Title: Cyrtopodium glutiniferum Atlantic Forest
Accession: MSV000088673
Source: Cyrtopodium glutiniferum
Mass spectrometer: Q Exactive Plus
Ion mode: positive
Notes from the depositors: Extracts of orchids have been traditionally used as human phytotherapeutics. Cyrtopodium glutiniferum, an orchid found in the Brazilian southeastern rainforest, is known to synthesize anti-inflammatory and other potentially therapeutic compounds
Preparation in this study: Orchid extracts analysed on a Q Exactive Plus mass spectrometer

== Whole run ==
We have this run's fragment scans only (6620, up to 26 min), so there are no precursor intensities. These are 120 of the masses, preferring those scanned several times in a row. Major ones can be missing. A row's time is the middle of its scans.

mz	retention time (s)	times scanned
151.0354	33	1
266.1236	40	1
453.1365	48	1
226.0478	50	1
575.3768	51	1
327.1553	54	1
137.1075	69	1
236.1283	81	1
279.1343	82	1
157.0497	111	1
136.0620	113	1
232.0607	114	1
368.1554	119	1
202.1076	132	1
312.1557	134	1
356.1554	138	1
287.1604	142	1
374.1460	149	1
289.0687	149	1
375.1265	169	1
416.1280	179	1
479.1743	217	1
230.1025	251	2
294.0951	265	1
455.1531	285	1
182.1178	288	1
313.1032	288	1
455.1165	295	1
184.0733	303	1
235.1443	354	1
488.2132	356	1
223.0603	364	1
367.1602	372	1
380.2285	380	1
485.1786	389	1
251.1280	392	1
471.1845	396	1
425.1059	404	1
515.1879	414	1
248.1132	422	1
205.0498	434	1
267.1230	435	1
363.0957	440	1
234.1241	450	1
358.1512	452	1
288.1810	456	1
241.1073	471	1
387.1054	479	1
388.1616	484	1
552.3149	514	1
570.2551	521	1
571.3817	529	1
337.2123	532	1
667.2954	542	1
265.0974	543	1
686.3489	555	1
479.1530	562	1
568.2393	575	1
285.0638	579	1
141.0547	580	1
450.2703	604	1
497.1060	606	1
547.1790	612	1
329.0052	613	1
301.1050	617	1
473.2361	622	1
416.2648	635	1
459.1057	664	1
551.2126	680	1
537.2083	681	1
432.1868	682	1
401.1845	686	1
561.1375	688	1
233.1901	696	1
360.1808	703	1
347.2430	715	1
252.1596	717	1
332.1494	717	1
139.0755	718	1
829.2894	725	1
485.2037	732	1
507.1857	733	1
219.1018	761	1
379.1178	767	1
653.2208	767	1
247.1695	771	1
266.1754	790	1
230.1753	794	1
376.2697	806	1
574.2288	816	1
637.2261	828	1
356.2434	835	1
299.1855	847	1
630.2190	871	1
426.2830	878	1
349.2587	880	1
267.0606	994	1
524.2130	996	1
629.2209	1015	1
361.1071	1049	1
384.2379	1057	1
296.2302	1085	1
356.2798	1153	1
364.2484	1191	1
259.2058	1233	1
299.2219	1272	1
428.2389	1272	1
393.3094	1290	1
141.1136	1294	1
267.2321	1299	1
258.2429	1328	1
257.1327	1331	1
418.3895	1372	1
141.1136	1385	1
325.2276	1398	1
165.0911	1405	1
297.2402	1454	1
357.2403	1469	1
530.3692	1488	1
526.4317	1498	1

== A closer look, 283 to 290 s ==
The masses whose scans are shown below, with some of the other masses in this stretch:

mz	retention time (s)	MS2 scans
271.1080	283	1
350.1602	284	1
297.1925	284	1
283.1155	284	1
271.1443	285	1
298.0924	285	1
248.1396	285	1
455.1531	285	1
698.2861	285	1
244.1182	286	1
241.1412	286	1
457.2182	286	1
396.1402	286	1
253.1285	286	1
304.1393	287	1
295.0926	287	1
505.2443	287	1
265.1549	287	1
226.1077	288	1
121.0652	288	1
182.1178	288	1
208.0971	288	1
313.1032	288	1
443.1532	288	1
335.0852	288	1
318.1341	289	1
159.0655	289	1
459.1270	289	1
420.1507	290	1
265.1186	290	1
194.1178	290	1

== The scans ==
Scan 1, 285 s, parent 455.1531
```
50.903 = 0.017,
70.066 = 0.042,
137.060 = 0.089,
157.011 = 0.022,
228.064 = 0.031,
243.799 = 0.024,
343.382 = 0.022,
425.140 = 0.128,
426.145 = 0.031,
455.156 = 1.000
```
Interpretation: Fragments with one fitting formula: 137.060 C8H9O2+, 70.066 C4H8N+. Often a marker: 70.066 (proline immonium); isomers are possible.

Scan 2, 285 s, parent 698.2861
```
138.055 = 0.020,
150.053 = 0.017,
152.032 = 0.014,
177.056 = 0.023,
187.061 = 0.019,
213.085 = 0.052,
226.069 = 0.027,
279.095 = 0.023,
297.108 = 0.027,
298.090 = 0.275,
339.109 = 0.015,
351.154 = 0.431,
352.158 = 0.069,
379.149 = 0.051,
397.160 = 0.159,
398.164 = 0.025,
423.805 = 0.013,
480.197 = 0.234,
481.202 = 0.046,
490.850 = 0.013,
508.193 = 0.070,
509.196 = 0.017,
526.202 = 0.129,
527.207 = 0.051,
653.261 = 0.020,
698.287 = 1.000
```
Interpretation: Best ion formula, uncertain: C28H45N5NaO14+. Another ion of the same compound would help confirm this. Confidence 0.70.
Peak assignments:
- 138.055 = C7H8NO2+
- 177.056 = C10H9O3+
- 213.085 = C7H14N2NaO4+
- 226.069 = C8H13NNaO5+
- 279.095 = C8H15N4O7+
- 297.108 = C11H18N2NaO6+
- 351.154 = C15H24N2NaO6+
- 379.149 = C16H24N2NaO7+
- 397.160 = C16H26N2NaO8+
- 508.193 = C21H31N3NaO10+
- 698.287 = C28H45N5NaO14+ precursor

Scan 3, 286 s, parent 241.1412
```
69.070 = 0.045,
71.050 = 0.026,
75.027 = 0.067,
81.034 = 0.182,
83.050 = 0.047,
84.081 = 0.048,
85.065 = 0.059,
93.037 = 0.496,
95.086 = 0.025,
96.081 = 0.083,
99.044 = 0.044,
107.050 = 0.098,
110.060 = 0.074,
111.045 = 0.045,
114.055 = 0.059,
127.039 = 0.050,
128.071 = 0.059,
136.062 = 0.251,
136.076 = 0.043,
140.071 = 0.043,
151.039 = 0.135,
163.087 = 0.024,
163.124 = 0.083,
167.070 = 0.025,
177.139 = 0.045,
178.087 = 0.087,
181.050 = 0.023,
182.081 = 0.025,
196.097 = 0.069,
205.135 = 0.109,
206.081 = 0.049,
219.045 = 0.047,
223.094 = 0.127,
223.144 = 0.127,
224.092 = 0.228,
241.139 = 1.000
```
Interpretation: Fragments with one fitting formula: 163.124 C10H15N2+, 136.062 C5H6N5+, 96.081 C6H10N+, 85.065 C5H9O+, 84.081 C5H10N+, 71.050 C4H7O+, 69.070 C5H9+. Often a marker: 136.062 (protonated adenine); isomers are possible.

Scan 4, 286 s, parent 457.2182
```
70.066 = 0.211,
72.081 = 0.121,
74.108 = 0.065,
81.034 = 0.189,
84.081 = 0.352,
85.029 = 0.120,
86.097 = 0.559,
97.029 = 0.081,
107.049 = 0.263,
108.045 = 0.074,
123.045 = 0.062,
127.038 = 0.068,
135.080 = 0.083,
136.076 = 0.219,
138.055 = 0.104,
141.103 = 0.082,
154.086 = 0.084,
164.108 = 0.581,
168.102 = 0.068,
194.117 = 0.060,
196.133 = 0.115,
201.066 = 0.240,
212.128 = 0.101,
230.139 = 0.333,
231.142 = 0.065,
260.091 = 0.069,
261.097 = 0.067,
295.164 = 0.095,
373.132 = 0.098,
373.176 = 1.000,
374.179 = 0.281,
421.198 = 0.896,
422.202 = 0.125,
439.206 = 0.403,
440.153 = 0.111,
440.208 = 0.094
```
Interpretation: Likely formula C21H32N2O9 ([M+H]+, ion C21H33N2O9+). Confidence 0.88. Likely class: Carboxylic acids and derivatives.
Peak assignments:
- 70.066 = C4H8N+
- 72.081 = C4H10N+
- 81.034 = C5H5O+
- 84.081 = C5H10N+
- 85.029 = C4H5O2+
- 86.097 = C5H12N+
- 97.029 = C5H5O2+
- 107.049 = C7H7O+
- 108.045 = C6H6NO+
- 123.045 = C7H7O2+
- 135.080 = C9H11O+
- 136.076 = C8H10NO+
- 138.055 = C7H8NO2+
- 141.103 = C7H13N2O+
- 154.086 = C8H12NO2+
- 164.108 = C10H14NO+
- 168.102 = C9H14NO2+
- 196.133 = C11H18NO2+
- 201.066 = C11H9N2O2+
- 230.139 = C11H20NO4+
- 261.097 = C11H17O7+
- 373.176 = C20H25N2O5+
- 421.198 = C21H29N2O7+ (loss of 2 H2O)

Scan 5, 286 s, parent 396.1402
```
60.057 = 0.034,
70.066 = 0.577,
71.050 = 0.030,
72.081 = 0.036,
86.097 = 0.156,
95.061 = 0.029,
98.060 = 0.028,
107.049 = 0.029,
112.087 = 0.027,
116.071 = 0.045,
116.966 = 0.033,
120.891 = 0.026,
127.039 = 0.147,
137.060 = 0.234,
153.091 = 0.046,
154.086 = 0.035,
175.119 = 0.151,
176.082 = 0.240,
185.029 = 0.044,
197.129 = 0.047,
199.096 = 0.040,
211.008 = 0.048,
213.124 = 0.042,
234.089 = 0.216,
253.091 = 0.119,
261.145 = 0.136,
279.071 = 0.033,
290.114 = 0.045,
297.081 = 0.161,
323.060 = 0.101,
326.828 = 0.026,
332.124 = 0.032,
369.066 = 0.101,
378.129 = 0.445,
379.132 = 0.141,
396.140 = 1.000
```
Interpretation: Losses from the precursor: C6H10O5 to 234.089. Fragments with one fitting formula: 127.039 C6H7O3+, 107.049 C7H7O+, 95.061 C5H7N2+, 86.097 C5H12N+, 72.081 C4H10N+. Often a marker: 86.097 (leucine or isoleucine immonium); isomers are possible.

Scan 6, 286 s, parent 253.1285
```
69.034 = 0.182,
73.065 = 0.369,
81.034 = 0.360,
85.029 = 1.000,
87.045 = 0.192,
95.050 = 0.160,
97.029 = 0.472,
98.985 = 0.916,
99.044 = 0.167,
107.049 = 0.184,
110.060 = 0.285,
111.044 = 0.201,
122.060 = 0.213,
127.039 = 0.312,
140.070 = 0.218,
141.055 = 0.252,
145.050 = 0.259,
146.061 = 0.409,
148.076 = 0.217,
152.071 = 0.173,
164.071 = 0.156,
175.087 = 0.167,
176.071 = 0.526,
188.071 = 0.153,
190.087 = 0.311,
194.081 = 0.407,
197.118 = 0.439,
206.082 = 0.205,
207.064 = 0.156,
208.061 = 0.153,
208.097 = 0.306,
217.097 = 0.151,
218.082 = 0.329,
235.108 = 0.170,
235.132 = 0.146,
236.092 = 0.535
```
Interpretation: Losses from the precursor: C6H12O6 to 73.065. Fragments with one fitting formula: 152.071 C8H10NO2+, 148.076 C9H10NO+, 122.060 C7H8NO+, 110.060 C6H8NO+, 87.045 C4H7O2+, 73.065 C4H9O+.

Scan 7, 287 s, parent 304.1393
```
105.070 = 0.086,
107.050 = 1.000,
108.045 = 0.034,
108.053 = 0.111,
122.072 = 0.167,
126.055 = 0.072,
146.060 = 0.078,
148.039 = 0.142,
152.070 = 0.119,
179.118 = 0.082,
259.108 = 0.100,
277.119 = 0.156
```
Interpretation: Likely formula C13H18O7 ([M+NH4]+, ion C13H22NO7+). Confidence 0.93.
Peak assignments:
- 105.070 = C8H9+
- 107.050 = C7H7O+
- 152.070 = C8H10NO2+
Chance of each structure for C13H18O7 [M+NH4]+:
- Salicin, OCc1ccccc1OC1OC(CO)C(O)C(O)C1O, p=7%
- Gastrodin, OCc1ccc(OC2OC(CO)C(O)C(O)C2O)cc1, p=5%
- 2-hydroxybenzyl beta-d-glucopyranoside, OCC1OC(OCc2ccccc2O)C(O)C(O)C1O, p=3%
- none of these, p=85%

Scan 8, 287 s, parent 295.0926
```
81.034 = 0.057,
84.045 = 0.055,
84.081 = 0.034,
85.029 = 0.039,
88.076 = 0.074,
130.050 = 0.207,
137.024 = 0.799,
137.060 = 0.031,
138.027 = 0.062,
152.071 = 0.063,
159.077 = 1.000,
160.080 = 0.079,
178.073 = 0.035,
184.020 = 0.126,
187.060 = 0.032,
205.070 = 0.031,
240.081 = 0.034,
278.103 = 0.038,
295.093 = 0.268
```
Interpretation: Likely formula C13H14N2O6 ([M+H]+, ion C13H15N2O6+). Confidence 0.73.
Peak assignments:
- 81.034 = C5H5O+
- 84.045 = C4H6NO+
- 88.076 = C4H10NO+
- 130.050 = C5H8NO3+
- 137.024 = C7H5O3+
- 152.071 = C8H10NO2+
- 159.077 = C6H11N2O3+
- 295.093 = C13H15N2O6+ precursor

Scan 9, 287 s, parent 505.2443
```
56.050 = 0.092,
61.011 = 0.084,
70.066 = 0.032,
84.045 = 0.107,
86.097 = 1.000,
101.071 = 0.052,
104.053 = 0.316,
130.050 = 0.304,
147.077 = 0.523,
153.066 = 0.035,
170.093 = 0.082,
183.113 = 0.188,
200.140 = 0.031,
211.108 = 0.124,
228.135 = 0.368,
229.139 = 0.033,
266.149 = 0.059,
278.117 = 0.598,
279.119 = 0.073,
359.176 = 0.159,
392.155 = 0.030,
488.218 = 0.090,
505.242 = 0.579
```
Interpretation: Fragments with one fitting formula: 147.077 C5H11N2O3+, 130.050 C5H8NO3+, 101.071 C4H9N2O+, 86.097 C5H12N+, 84.045 C4H6NO+, 56.050 C3H6N+. Often a marker: 86.097 (leucine or isoleucine immonium); isomers are possible.

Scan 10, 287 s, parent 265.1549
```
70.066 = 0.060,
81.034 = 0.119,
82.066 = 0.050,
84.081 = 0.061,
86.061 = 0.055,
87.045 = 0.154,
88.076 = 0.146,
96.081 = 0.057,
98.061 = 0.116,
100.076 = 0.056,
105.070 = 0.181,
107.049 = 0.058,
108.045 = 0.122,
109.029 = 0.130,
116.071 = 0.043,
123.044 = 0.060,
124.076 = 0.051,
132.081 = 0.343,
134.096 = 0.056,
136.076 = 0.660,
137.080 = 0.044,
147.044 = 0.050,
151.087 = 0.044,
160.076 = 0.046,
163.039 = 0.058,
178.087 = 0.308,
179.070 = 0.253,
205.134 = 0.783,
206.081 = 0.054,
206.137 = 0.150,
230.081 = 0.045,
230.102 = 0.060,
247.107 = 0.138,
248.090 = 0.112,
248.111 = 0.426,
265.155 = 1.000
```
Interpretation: Composition C14H21N2O3+; not identified further. Confidence 0.99.
Peak assignments:
- 70.066 = C4H8N+
- 81.034 = C5H5O+
- 82.066 = C5H8N+
- 84.081 = C5H10N+
- 86.061 = C4H8NO+
- 87.045 = C4H7O2+
- 88.076 = C4H10NO+
- 96.081 = C6H10N+
- 98.061 = C5H8NO+
- 100.076 = C5H10NO+
- 105.070 = C8H9+
- 107.049 = C7H7O+
- 108.045 = C6H6NO+
- 109.029 = C6H5O2+
- 116.071 = C5H10NO2+
- 123.044 = C7H7O2+
- 124.076 = C7H10NO+
- 132.081 = C9H10N+
- 134.096 = C9H12N+
- 136.076 = C8H10NO+
- 147.044 = C9H7O2+
- 151.087 = C8H11N2O+
- 160.076 = C10H10NO+
- 163.039 = C9H7O3+
- 178.087 = C10H12NO2+ (loss of C4H9NO)
- 179.070 = C10H11O3+ (loss of C4H10N2)
- 205.134 = C12H17N2O+ (loss of C2H4O2)
- 206.081 = C11H12NO3+ (loss of C3H9N)
- 265.155 = C14H21N2O3+ precursor

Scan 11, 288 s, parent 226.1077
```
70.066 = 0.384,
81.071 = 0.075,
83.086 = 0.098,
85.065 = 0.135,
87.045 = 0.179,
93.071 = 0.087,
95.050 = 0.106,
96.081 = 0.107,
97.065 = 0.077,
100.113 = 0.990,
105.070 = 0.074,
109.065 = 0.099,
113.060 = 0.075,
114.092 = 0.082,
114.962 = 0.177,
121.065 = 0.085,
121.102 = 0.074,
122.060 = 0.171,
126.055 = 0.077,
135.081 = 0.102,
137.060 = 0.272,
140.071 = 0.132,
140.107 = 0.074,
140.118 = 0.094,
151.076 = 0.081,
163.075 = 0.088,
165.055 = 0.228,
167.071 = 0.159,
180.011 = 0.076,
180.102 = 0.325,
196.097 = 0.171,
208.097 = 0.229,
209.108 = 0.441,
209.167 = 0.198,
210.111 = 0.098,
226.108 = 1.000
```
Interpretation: Likely formula C11H15NO4 ([M+H]+, ion C11H16NO4+). Confidence 0.72.
Peak assignments:
- 70.066 = C4H8N+
- 81.071 = C6H9+
- 83.086 = C6H11+
- 85.065 = C5H9O+
- 87.045 = C4H7O2+
- 93.071 = C7H9+
- 95.050 = C6H7O+
- 96.081 = C6H10N+
- 97.065 = C6H9O+
- 105.070 = C8H9+
- 109.065 = C7H9O+
- 113.060 = C6H9O2+
- 114.092 = C6H12NO+
- 121.065 = C8H9O+
- 121.102 = C9H13+
- 122.060 = C7H8NO+
- 126.055 = C6H8NO2+
- 135.081 = C9H11O+ (loss of C2H5NO3)
- 137.060 = C8H9O2+ (loss of C3H7NO2)
- 140.071 = C7H10NO2+ (loss of C4H6O2)
- 140.107 = C8H14NO+ (loss of C3H2O3)
- 151.076 = C9H11O2+ (loss of C2H5NO2)
- 163.075 = C10H11O2+ (loss of CH5NO2)
- 165.055 = C9H9O3+ (loss of C2H7NO)
- 167.071 = C9H11O3+ (loss of C2H5NO)
- 180.102 = C10H14NO2+ (loss of CH2O2)
- 196.097 = C10H14NO3+ (loss of CH2O)
- 208.097 = C11H14NO3+ (loss of H2O)
- 226.108 = C11H16NO4+ precursor

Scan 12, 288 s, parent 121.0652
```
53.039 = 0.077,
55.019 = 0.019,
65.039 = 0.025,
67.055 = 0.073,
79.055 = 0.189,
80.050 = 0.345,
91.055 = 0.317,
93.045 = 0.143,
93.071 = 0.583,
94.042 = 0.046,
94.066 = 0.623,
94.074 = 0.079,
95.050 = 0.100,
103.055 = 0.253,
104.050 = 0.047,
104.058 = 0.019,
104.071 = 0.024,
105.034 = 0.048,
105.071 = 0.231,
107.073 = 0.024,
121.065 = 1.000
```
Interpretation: Composition C8H9O+; not identified further. Confidence 1.00.
Peak assignments:
- 53.039 = C4H5+ (loss of C4H4O)
- 67.055 = C5H7+ (loss of C3H2O)
- 79.055 = C6H7+ (loss of C2H2O)
- 91.055 = C7H7+ (loss of CH2O)
- 93.071 = C7H9+ (loss of CO)
- 95.050 = C6H7O+ (loss of C2H2)
- 103.055 = C8H7+ (loss of H2O)
- 105.034 = C7H5O+ (loss of CH4)
- 121.065 = C8H9O+ precursor

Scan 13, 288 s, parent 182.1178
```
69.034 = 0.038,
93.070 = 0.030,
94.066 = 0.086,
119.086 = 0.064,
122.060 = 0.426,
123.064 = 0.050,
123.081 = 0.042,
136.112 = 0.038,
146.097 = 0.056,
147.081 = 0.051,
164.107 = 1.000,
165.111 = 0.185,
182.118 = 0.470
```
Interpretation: Likely formula C10H15NO2 ([M+H]+, ion C10H16NO2+). Confidence 0.85.
Peak assignments:
- 94.066 = C6H8N+ (loss of C4H8O2)
- 119.086 = C9H11+ (loss of CH5NO2)
- 122.060 = C7H8NO+ (loss of C3H8O)
- 123.081 = C8H11O+ (loss of C2H5NO)
- 146.097 = C10H12N+ (loss of 2 H2O)
- 147.081 = C10H11O+ (loss of H2O + NH3)
- 164.107 = C10H14NO+ (loss of H2O)
- 182.118 = C10H16NO2+ precursor

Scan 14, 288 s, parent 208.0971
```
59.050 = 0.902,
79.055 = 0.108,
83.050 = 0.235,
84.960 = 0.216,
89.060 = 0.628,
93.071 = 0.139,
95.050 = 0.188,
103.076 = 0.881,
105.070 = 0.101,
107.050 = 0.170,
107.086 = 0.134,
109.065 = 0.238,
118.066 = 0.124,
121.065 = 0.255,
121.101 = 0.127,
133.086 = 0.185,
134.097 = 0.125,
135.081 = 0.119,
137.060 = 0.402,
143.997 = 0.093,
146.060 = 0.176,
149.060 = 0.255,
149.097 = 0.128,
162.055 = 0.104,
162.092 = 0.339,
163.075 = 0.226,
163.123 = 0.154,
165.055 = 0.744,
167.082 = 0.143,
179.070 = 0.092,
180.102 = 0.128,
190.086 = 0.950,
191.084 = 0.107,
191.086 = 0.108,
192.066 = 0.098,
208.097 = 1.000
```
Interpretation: Likely formula C11H13NO3 ([M+H]+, ion C11H14NO3+). Confidence 0.78.
Peak assignments:
- 59.050 = C3H7O+
- 79.055 = C6H7+
- 83.050 = C5H7O+
- 93.071 = C7H9+
- 95.050 = C6H7O+
- 103.076 = C5H11O2+
- 105.070 = C8H9+
- 107.050 = C7H7O+
- 107.086 = C8H11+
- 109.065 = C7H9O+ (loss of C4H5NO2)
- 118.066 = C8H8N+ (loss of C3H6O3)
- 121.065 = C8H9O+ (loss of C3H5NO2)
- 121.101 = C9H13+ (loss of C2HNO3)
- 134.097 = C9H12N+ (loss of C2H2O3)
- 135.081 = C9H11O+ (loss of C2H3NO2)
- 137.060 = C8H9O2+ (loss of C3H5NO)
- 146.060 = C9H8NO+ (loss of C2H6O2)
- 149.060 = C9H9O2+ (loss of C2H5NO)
- 149.097 = C10H13O+ (loss of CHNO2)
- 162.055 = C9H8NO2+ (loss of C2H6O)
- 162.092 = C10H12NO+ (loss of CH2O2)
- 163.075 = C10H11O2+ (loss of CH3NO)
- 165.055 = C9H9O3+ (loss of C2H5N)
- 179.070 = C10H11O3+ (loss of CH3N)
- 180.102 = C10H14NO2+ (loss of CO)
- 190.086 = C11H12NO2+ (loss of H2O)
- 192.066 = C10H10NO3+ (loss of CH4)
- 208.097 = C11H14NO3+ precursor

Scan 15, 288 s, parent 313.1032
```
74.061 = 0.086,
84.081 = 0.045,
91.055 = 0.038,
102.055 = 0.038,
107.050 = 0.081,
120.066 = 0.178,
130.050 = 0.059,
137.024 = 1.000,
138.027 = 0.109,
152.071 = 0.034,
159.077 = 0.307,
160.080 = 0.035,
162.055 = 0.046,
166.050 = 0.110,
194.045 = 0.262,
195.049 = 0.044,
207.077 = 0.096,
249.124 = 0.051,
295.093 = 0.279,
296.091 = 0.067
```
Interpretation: Tentatively CC(O)C(NC(=O)CNC(=O)c1cccc(O)c1O)C(=O)O or a related isomer (C13H16N2O7, [M+H]+). Confidence 0.52. Likely class: Carboxylic acids and derivatives.
Peak assignments:
- 74.061 = C3H8NO+
- 84.081 = C5H10N+
- 107.050 = C7H7O+
- 120.066 = C4H10NO3+
- 130.050 = C5H8NO3+
- 137.024 = C7H5O3+
- 159.077 = C6H11N2O3+
- 162.055 = C9H8NO2+
- 166.050 = C8H8NO3+
- 194.045 = C9H8NO4+
- 207.077 = C10H11N2O3+
- 295.093 = C13H15N2O6+ (loss of H2O)
Chance of each structure for C13H16N2O7 [M+H]+:
- CC(O)C(NC(=O)CNC(=O)c1cccc(O)c1O)C(=O)O, p=34%
- none of these, p=66%

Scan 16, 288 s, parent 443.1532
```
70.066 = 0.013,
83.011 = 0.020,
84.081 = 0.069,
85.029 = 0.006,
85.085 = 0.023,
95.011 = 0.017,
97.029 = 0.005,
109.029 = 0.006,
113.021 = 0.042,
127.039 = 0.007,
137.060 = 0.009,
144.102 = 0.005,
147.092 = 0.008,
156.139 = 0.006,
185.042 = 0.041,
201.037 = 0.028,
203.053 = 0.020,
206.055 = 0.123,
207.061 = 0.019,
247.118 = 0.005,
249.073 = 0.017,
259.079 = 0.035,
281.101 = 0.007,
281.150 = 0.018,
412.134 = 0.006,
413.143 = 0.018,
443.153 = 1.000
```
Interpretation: Losses from the precursor: CH2O to 413.143. Fragments with one fitting formula: 127.039 C6H7O3+, 109.029 C6H5O2+, 84.081 C5H10N+, 70.066 C4H8N+. Often a marker: 84.081 (lysine or pipecolate immonium); isomers are possible.

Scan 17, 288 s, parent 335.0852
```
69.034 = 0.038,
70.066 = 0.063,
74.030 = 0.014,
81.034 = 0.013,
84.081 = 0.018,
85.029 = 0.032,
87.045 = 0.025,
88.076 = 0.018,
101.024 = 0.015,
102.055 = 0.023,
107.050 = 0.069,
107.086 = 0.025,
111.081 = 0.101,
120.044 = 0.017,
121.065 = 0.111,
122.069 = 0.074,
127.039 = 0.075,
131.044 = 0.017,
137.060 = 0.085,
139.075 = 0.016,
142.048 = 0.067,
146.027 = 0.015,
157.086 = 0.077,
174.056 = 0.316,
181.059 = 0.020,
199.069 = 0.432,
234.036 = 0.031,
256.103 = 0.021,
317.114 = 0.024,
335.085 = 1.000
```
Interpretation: Elutes with scan 15, and the two masses fit one molecule, C13H16N2O7, as [M+H]+ there and [M+Na]+ here. Tentatively CC(O)C(NC(=O)CNC(=O)c1cccc(O)c1O)C(=O)O or a related isomer (C13H16N2O7, [M+Na]+). Confidence 0.54. Likely class: Carboxylic acids and derivatives. Another ion of the same compound would help confirm this.
Peak assignments:
- 69.034 = C4H5O+
- 70.066 = C4H8N+
- 84.081 = C5H10N+
- 85.029 = C4H5O2+
- 87.045 = C4H7O2+
- 88.076 = C4H10NO+
- 102.055 = C4H8NO2+
- 107.050 = C7H7O+
- 107.086 = C8H11+
- 111.081 = C7H11O+
- 120.044 = C7H6NO+
- 121.065 = C8H9O+
- 127.039 = C6H7O3+
- 137.060 = C8H9O2+
- 142.048 = C4H9NNaO3+
- 157.086 = C8H13O3+
- 174.056 = C10H8NO2+
- 181.059 = C6H10N2NaO3+
- 199.069 = C6H12N2NaO4+
- 335.085 = C13H16N2NaO7+ precursor

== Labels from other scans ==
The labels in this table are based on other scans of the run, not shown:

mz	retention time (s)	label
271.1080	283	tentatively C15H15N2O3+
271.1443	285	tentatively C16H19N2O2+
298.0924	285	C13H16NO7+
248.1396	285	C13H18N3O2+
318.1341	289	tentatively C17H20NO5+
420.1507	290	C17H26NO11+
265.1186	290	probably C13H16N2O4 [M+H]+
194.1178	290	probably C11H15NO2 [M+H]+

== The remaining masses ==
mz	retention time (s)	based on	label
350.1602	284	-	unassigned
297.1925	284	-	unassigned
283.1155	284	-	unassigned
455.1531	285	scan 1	unassigned
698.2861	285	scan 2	tentatively C28H45N5NaO14+
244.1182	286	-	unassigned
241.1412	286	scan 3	unassigned
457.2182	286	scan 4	probably C21H32N2O9 [M+H]+
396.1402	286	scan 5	unassigned
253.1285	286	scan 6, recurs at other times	unassigned (perhaps background, or a peak's tail)
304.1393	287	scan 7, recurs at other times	probably C13H18O7 [M+NH4]+ (perhaps background, or a peak's tail)
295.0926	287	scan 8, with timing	probably [M+H-H2O]+ of the molecule that gives 313.1032 (tentatively CC(O)C(NC(=O)CNC(=O)c1cccc(O)c1O)C(=O)O or an isomer)
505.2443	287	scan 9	unassigned
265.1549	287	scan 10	C14H21N2O3+
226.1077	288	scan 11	probably C11H15NO4 [M+H]+
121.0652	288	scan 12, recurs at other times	C8H9O+ (perhaps background, or a peak's tail)
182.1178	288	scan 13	probably C10H15NO2 [M+H]+
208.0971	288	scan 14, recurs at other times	probably C11H13NO3 [M+H]+ (perhaps background, or a peak's tail)
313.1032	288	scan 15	tentatively CC(O)C(NC(=O)CNC(=O)c1cccc(O)c1O)C(=O)O or an isomer, C13H16N2O7 [M+H]+
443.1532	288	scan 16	unassigned
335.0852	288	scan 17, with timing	probably [M+Na]+ of the molecule that gives 313.1032 (tentatively CC(O)C(NC(=O)CNC(=O)c1cccc(O)c1O)C(=O)O or an isomer)
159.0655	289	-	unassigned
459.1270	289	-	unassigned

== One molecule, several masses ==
- At 288 s, 3 masses probably come from one molecule, tentatively CC(O)C(NC(=O)CNC(=O)c1cccc(O)c1O)C(=O)O or an isomer (C13H16N2O7): 313.1032 [M+H]+, 335.0852 [M+Na]+ and 295.0926 [M+H-H2O]+.